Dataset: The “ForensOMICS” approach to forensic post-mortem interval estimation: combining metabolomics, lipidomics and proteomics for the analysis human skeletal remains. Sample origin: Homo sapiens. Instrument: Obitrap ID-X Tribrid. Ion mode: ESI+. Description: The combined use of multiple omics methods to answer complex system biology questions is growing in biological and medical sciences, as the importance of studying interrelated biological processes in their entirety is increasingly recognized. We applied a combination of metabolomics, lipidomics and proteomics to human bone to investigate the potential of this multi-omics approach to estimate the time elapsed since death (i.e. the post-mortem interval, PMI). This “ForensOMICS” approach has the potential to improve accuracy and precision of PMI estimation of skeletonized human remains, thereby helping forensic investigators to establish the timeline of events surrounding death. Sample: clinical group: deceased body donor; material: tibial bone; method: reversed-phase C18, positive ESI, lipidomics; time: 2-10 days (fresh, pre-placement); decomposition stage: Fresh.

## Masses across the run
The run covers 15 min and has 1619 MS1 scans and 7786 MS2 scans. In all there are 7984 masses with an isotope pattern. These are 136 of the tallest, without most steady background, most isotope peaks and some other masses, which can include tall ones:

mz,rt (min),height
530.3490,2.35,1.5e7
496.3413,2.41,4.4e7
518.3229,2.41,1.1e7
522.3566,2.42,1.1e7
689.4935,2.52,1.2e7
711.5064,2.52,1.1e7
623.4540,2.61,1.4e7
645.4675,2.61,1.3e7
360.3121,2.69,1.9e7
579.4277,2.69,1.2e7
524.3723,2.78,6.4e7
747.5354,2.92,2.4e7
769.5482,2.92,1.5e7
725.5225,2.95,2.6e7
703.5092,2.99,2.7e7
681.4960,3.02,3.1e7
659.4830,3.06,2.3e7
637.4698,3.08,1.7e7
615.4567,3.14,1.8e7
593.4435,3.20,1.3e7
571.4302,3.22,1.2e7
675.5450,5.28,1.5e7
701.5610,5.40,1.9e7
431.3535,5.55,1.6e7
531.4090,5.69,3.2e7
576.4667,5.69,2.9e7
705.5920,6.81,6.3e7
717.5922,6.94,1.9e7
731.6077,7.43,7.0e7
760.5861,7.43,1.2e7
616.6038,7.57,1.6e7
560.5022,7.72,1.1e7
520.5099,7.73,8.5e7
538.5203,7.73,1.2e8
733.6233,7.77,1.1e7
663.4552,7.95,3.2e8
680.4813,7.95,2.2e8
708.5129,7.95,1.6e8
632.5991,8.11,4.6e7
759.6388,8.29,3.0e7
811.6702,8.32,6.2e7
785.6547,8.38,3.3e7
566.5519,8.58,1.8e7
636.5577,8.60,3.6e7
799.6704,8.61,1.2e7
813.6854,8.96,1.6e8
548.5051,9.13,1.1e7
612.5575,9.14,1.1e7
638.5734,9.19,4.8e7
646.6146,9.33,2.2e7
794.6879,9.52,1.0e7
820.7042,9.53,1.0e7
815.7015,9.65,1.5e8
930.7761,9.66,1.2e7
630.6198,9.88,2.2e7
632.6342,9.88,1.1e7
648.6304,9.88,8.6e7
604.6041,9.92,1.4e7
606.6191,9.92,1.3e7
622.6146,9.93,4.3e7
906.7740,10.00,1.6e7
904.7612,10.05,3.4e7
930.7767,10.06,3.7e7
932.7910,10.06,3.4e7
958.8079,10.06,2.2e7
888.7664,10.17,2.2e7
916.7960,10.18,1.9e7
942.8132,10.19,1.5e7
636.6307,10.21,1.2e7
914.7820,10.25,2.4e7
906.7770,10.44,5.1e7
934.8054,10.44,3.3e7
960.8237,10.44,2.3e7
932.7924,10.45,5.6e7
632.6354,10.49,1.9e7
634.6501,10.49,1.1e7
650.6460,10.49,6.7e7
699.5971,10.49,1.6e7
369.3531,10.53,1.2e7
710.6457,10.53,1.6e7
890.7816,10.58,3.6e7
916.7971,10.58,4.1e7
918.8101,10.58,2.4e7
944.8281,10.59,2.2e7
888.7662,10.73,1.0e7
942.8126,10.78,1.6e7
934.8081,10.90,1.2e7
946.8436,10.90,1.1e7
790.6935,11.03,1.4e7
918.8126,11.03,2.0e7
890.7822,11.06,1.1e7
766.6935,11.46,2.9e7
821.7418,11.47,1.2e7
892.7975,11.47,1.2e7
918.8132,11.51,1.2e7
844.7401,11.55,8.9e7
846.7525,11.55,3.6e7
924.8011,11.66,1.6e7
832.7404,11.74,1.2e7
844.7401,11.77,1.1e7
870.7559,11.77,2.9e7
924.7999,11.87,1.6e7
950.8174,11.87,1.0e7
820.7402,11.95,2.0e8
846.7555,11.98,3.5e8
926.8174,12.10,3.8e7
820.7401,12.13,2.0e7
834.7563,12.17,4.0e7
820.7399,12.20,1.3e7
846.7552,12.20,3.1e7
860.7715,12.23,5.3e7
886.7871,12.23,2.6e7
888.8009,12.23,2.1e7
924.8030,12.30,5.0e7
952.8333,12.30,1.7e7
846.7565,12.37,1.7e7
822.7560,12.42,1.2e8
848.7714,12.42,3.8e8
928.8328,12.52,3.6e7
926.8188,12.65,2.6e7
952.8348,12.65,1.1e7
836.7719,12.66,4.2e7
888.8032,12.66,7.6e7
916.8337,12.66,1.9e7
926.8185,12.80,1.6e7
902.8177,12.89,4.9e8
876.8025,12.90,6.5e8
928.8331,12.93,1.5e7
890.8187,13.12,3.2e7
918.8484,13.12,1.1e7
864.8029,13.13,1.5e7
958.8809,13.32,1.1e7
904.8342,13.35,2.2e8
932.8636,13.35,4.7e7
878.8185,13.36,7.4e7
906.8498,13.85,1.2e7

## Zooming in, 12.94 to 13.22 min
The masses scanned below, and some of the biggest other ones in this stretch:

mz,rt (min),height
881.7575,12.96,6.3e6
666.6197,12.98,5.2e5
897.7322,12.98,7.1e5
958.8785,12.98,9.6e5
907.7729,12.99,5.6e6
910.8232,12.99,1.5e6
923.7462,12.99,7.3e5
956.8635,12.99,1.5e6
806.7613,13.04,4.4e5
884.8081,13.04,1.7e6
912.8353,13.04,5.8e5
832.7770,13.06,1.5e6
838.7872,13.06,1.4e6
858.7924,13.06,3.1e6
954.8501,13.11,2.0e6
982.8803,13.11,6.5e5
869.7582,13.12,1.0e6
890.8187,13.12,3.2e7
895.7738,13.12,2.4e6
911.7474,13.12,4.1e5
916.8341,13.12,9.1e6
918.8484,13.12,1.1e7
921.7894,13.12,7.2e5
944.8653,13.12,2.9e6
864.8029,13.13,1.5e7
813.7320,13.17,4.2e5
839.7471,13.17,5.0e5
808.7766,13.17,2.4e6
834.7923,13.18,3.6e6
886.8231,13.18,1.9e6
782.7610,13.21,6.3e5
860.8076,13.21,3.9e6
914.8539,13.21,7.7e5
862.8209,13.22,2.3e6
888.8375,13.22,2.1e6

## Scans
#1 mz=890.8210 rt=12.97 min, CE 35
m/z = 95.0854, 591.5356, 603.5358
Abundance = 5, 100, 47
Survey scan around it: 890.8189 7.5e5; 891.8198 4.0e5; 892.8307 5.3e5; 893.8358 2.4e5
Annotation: Level 3: TG 53:2 | C56H104O6 | [M+NH4]+. Sum composition; the individual chains are not resolved.
Fragment ions:
  95.0854 C7H11+
  591.5356 C38H71O4+
  603.5358 C39H71O4+

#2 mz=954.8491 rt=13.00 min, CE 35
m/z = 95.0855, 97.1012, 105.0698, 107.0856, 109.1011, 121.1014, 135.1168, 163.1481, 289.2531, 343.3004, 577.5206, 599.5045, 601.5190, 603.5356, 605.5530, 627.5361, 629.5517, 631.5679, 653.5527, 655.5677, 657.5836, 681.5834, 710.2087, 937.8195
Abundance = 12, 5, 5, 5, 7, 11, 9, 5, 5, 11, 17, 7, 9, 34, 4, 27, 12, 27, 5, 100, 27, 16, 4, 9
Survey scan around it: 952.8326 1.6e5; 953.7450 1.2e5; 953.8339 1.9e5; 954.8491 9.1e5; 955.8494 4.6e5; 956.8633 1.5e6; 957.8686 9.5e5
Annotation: triacylglycerol; TG 58:5; C61H108O6; [M+NH4]+. Sum composition; the individual chains are not resolved.
Fragment ions:
  95.0855 C7H11+
  97.1012 C7H13+
  105.0698 C8H9+
  107.0856 C8H11+
  109.1011 C8H13+
  121.1014 C9H13+
  135.1168 C10H15+
  163.1481 C12H19+
  289.2531 C20H33O+
  343.3004 C24H39O+
  577.5206 C37H69O4+
  599.5045 C39H67O4+
  601.5190 C39H69O4+
  603.5356 C39H71O4+
  627.5361 C41H71O4+
  629.5517 C41H73O4+
  631.5679 C41H75O4+
  653.5527 C43H73O4+
  655.5677 C43H75O4+
  657.5836 C43H77O4+
  681.5834 C45H77O4+
  937.8195 C61H109O6+ (loss of NH3)

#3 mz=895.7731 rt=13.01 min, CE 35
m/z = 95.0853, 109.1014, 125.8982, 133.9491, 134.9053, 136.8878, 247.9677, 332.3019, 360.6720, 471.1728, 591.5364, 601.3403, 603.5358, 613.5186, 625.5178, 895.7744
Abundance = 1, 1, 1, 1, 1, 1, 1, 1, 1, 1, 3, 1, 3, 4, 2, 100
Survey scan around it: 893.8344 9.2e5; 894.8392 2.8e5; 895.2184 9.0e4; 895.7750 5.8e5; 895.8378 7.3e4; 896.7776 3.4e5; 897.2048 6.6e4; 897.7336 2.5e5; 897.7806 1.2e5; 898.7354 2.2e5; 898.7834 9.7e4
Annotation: Elutes with scan 1, and together they fit one molecule, C56H104O6, as [M+NH4]+ there and [M+Na]+ here. That would make the ion C56H104NaO6+.
Fragment ions:
  95.0853 C7H11+
  109.1014 C8H13+
  591.5364 C38H71O4+
  603.5358 C39H71O4+
  625.5178 C39H70NaO4+
  895.7744 C56H104NaO6+ precursor

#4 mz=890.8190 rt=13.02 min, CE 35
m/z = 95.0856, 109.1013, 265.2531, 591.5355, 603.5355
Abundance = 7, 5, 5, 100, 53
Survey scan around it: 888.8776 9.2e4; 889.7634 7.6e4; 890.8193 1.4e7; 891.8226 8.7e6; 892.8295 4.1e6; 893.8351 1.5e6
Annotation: Lipid: TG 53:2 (C56H104O6, [M+NH4]+).
Fragment ions:
  95.0856 C7H11+
  109.1013 C8H13+
  265.2531 C18H33O+
  591.5355 C38H71O4+
  603.5355 C39H71O4+

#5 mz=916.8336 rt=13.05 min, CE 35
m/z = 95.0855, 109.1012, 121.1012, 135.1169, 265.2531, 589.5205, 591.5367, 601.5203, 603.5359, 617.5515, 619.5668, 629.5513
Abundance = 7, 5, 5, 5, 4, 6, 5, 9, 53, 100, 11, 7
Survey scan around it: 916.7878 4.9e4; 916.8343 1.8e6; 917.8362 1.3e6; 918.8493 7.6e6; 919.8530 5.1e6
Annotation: [M+NH4]+ of TG 55:3, C58H106O6 (rule-based lipid annotation).
Fragment ions:
  95.0855 C7H11+
  109.1012 C8H13+
  121.1012 C9H13+
  135.1169 C10H15+
  265.2531 C18H33O+
  589.5205 C38H69O4+
  591.5367 C38H71O4+
  601.5203 C39H69O4+
  603.5359 C39H71O4+
  617.5515 C40H73O4+
  619.5668 C40H75O4+
  629.5513 C41H73O4+

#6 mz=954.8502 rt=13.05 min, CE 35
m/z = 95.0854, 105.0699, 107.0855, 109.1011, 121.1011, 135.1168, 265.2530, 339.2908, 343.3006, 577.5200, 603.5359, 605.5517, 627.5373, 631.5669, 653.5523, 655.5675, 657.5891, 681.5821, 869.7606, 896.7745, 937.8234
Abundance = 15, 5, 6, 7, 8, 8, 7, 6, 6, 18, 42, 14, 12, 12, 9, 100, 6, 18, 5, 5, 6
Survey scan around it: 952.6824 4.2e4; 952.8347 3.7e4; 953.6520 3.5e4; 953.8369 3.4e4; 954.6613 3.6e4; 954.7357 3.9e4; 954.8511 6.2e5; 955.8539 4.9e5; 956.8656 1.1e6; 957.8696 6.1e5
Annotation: Likely formula C61H108O6 ([M+NH4]+, ion C61H112NO6+). (p = 0.91).
Fragment ions:
  95.0854 C7H11+
  105.0699 C8H9+
  107.0855 C8H11+
  109.1011 C8H13+
  121.1011 C9H13+
  135.1168 C10H15+
  265.2530 C18H33O+
  339.2908 C21H39O3+
  343.3006 C24H39O+
  577.5200 C37H69O4+
  603.5359 C39H71O4+
  605.5517 C39H73O4+
  627.5373 C41H71O4+
  631.5669 C41H75O4+
  653.5523 C43H73O4+
  655.5675 C43H75O4+
  681.5821 C45H77O4+
  869.7606 C56H101O6+ (loss of C5H11N)
  937.8234 C61H109O6+ (loss of NH3)

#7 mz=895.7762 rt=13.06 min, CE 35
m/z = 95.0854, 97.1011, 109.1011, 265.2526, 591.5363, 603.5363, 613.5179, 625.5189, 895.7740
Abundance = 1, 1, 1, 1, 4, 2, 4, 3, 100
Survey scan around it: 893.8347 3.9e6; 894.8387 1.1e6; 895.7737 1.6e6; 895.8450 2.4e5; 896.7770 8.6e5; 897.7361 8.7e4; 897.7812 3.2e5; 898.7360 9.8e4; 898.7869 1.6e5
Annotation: Comes out with scan 1, and the two masses fit one molecule, C56H104O6, as [M+NH4]+ there and [M+Na]+ here. The ion is then C56H104NaO6+.
Fragment ions:
  95.0854 C7H11+
  97.1011 C7H13+
  109.1011 C8H13+
  265.2526 C18H33O+
  591.5363 C38H71O4+
  603.5363 C39H71O4+
  625.5189 C39H70NaO4+
  895.7740 C56H104NaO6+ precursor

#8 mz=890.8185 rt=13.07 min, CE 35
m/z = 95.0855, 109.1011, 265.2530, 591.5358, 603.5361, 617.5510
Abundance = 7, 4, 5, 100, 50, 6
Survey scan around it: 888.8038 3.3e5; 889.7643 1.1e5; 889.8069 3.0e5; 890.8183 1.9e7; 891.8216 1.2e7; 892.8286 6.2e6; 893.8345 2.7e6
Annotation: triacylglycerol; TG 53:2; C56H104O6; [M+NH4]+.
Fragment ions:
  95.0855 C7H11+
  109.1011 C8H13+
  265.2530 C18H33O+
  591.5358 C38H71O4+
  603.5361 C39H71O4+
  617.5510 C40H73O4+

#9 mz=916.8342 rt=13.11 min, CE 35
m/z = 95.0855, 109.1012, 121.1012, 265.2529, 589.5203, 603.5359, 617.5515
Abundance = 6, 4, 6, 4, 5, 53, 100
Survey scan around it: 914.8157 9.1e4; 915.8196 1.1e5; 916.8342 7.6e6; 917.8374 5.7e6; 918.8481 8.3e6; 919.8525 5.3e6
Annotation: Level 3: TG 55:3 | C58H106O6 | [M+NH4]+. Only the total of carbons and double bonds is known.
Fragment ions:
  95.0855 C7H11+
  109.1012 C8H13+
  121.1012 C9H13+
  265.2529 C18H33O+
  589.5203 C38H69O4+
  603.5359 C39H71O4+
  617.5515 C40H73O4+

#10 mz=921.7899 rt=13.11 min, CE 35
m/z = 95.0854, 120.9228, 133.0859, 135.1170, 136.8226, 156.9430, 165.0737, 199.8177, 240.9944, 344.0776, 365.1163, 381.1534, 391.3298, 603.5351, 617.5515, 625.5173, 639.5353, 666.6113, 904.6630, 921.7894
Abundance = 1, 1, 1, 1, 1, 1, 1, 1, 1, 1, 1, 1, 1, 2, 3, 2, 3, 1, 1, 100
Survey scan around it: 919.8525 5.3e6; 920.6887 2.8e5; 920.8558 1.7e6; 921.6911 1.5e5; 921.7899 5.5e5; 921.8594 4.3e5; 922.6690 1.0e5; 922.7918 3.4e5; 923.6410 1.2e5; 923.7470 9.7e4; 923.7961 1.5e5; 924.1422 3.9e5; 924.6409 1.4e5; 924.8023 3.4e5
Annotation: Appears at about the same time as scan 5, and together they fit one molecule, C58H106O6, as [M+NH4]+ there and [M+Na]+ here. So this ion is probably C58H106NaO6+.
Fragment ions:
  95.0854 C7H11+
  135.1170 C10H15+
  603.5351 C39H71O4+
  617.5515 C40H73O4+
  639.5353 C42H71O4+
  921.7894 C58H106NaO6+ precursor

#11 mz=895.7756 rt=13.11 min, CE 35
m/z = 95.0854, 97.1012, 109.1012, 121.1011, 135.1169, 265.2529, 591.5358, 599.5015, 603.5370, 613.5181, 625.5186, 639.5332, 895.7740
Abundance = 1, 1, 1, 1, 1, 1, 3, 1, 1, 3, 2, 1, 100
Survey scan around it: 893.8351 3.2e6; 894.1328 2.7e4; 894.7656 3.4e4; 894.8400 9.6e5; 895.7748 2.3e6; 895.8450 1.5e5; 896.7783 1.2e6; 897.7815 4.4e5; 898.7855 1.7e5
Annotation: Elutes with scan 1, and together they fit one molecule, C56H104O6, as [M+NH4]+ there and [M+Na]+ here. That would make the ion C56H104NaO6+.
Fragment ions:
  95.0854 C7H11+
  97.1012 C7H13+
  109.1012 C8H13+
  121.1011 C9H13+
  135.1169 C10H15+
  265.2529 C18H33O+
  591.5358 C38H71O4+
  603.5370 C39H71O4+
  625.5186 C39H70NaO4+
  639.5332 C40H72NaO4+
  895.7740 C56H104NaO6+ precursor

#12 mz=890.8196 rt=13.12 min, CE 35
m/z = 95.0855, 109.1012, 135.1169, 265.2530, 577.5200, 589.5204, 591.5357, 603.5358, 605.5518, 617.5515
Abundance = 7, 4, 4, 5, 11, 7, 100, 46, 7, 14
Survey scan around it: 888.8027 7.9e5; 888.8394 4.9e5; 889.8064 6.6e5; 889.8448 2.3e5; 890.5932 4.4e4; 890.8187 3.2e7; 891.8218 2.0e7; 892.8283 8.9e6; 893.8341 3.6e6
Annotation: triacylglycerol; TG 53:2; C56H104O6; [M+NH4]+. Only the total of carbons and double bonds is known.
Fragment ions:
  95.0855 C7H11+
  109.1012 C8H13+
  135.1169 C10H15+
  265.2530 C18H33O+
  577.5200 C37H69O4+
  589.5204 C38H69O4+
  591.5357 C38H71O4+
  603.5358 C39H71O4+
  605.5518 C39H73O4+
  617.5515 C40H73O4+

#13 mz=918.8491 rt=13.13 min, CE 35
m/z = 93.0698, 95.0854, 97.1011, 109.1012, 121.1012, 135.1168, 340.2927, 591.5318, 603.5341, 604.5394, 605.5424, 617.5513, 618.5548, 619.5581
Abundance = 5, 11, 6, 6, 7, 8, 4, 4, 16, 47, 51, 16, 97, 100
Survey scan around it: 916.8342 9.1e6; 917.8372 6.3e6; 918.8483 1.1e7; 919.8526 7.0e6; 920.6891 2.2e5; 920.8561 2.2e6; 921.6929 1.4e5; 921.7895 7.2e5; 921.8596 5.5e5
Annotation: Ion formula C58H112NO6+; adduct and structure open.

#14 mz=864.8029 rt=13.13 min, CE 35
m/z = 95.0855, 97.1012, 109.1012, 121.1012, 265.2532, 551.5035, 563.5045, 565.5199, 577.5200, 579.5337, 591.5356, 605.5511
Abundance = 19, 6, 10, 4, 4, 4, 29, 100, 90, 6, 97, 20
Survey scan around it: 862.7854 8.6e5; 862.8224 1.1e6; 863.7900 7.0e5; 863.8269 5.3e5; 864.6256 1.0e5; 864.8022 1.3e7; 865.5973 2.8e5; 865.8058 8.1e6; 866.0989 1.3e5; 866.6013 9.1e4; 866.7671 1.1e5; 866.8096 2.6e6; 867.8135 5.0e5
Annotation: Level 3: TG 51:1 | C54H102O6 | [M+NH4]+. Only the total of carbons and double bonds is known.
Fragment ions:
  95.0855 C7H11+
  97.1012 C7H13+
  109.1012 C8H13+
  121.1012 C9H13+
  265.2532 C18H33O+
  551.5035 C35H67O4+
  563.5045 C36H67O4+
  565.5199 C36H69O4+
  577.5200 C37H69O4+
  579.5337 C37H71O4+
  591.5356 C38H71O4+
  605.5511 C39H73O4+

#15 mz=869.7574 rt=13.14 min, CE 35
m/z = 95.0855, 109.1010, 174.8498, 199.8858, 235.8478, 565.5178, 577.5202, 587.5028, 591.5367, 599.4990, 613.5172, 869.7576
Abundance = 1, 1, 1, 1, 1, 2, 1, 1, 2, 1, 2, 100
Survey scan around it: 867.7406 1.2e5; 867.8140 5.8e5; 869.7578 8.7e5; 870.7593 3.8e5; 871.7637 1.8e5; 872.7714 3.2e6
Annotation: Elutes with scan 14, and together they fit one molecule, C54H102O6, as [M+NH4]+ there and [M+Na]+ here. That would make the ion C54H102NaO6+.
Fragment ions:
  95.0855 C7H11+
  109.1010 C8H13+
  577.5202 C37H69O4+
  591.5367 C38H71O4+
  599.4990 C37H68NaO4+
  613.5172 C38H70NaO4+
  869.7576 C54H102NaO6+ precursor

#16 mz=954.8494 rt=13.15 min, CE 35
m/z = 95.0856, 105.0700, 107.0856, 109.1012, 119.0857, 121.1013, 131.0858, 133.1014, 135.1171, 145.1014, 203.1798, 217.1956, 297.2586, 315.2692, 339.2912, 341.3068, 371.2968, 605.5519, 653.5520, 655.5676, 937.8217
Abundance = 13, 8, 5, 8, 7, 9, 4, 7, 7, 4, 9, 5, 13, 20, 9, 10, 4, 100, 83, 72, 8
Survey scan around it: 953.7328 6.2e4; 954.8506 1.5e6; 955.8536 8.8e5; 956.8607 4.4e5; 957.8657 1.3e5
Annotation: Lipid: TG 58:5 (C61H108O6, [M+NH4]+). Sum composition; the individual chains are not resolved.
Fragment ions:
  95.0856 C7H11+
  105.0700 C8H9+
  107.0856 C8H11+
  109.1012 C8H13+
  119.0857 C9H11+
  121.1013 C9H13+
  131.0858 C10H11+
  135.1171 C10H15+
  145.1014 C11H13+
  203.1798 C15H23+
  217.1956 C16H25+
  297.2586 C22H33+
  315.2692 C22H35O+
  341.3068 C24H39N+•
  605.5519 C39H73O4+
  653.5520 C43H73O4+
  655.5676 C43H75O4+
  937.8217 C61H109O6+ (loss of NH3)

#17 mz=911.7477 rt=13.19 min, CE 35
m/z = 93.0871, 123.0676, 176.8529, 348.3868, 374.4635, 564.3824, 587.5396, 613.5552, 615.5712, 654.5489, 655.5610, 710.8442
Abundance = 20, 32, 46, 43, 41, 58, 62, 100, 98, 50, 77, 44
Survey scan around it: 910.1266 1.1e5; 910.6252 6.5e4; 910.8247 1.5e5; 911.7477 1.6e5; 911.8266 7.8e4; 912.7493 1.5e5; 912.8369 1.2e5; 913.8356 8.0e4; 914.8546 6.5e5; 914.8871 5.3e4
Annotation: This mass peaks at the same time as that of scan 1, and together they fit one molecule, C56H104O6, as [M+NH4]+ there and [M+K]+ here. The ion is then C56H104KO6+.

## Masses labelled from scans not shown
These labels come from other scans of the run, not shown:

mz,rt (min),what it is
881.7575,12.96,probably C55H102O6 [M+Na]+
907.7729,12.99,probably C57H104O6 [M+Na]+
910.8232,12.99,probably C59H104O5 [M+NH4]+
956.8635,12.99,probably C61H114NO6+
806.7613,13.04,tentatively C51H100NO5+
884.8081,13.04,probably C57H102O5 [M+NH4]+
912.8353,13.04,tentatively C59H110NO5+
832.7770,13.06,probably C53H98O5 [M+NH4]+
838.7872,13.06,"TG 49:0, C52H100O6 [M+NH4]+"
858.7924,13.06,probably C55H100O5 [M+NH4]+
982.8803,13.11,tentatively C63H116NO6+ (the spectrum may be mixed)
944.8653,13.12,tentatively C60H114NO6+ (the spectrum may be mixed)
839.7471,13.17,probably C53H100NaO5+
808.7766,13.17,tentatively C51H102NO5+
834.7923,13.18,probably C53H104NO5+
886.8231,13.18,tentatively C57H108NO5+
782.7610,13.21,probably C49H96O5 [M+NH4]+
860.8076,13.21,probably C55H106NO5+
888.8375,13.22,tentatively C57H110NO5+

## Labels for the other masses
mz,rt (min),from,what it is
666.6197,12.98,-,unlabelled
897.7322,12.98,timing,probably [M+K]+ of the molecule that gives 881.7575 (C55H102O6)
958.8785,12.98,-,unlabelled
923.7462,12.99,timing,probably [M+K]+ of the molecule that gives 907.7729 (C57H104O6)
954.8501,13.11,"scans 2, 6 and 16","TG 58:5, C61H108O6 [M+NH4]+"
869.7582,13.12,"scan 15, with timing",probably [M+Na]+ of the molecule that gives 864.8029 (TG 51:1)
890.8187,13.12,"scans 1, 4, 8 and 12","TG 53:2, C56H104O6 [M+NH4]+"
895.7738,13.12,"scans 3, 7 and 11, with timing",probably [M+Na]+ of the molecule that gives 890.8187 (TG 53:2)
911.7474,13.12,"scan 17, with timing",probably [M+K]+ of the molecule that gives 890.8187 (TG 53:2)
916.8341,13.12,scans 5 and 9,"TG 55:3, C58H106O6 [M+NH4]+"
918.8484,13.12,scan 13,probably C58H112NO6+
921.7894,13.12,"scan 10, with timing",probably [M+Na]+ of the molecule that gives 916.8341 (TG 55:3)
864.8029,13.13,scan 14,"TG 51:1, C54H102O6 [M+NH4]+"
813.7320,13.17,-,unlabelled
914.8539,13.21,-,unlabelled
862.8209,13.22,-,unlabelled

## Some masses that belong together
- At 12.96 min, 2 masses probably come from one molecule, C55H102O6: 881.7575 [M+Na]+ and 897.7322 [M+K]+.
- At 12.99 min, 2 masses probably come from one molecule, C57H104O6: 907.7729 [M+Na]+ and 923.7462 [M+K]+.
- At 13.12 min, 3 masses probably come from one molecule, TG 53:2 (C56H104O6): 890.8187 [M+NH4]+, 895.7738 [M+Na]+ and 911.7474 [M+K]+.
- At 13.12 min, 2 masses probably come from one molecule, TG 55:3 (C58H106O6): 916.8341 [M+NH4]+ and 921.7894 [M+Na]+.
- At 13.13 min, 2 masses probably come from one molecule, TG 51:1 (C54H102O6): 864.8029 [M+NH4]+ and 869.7582 [M+Na]+.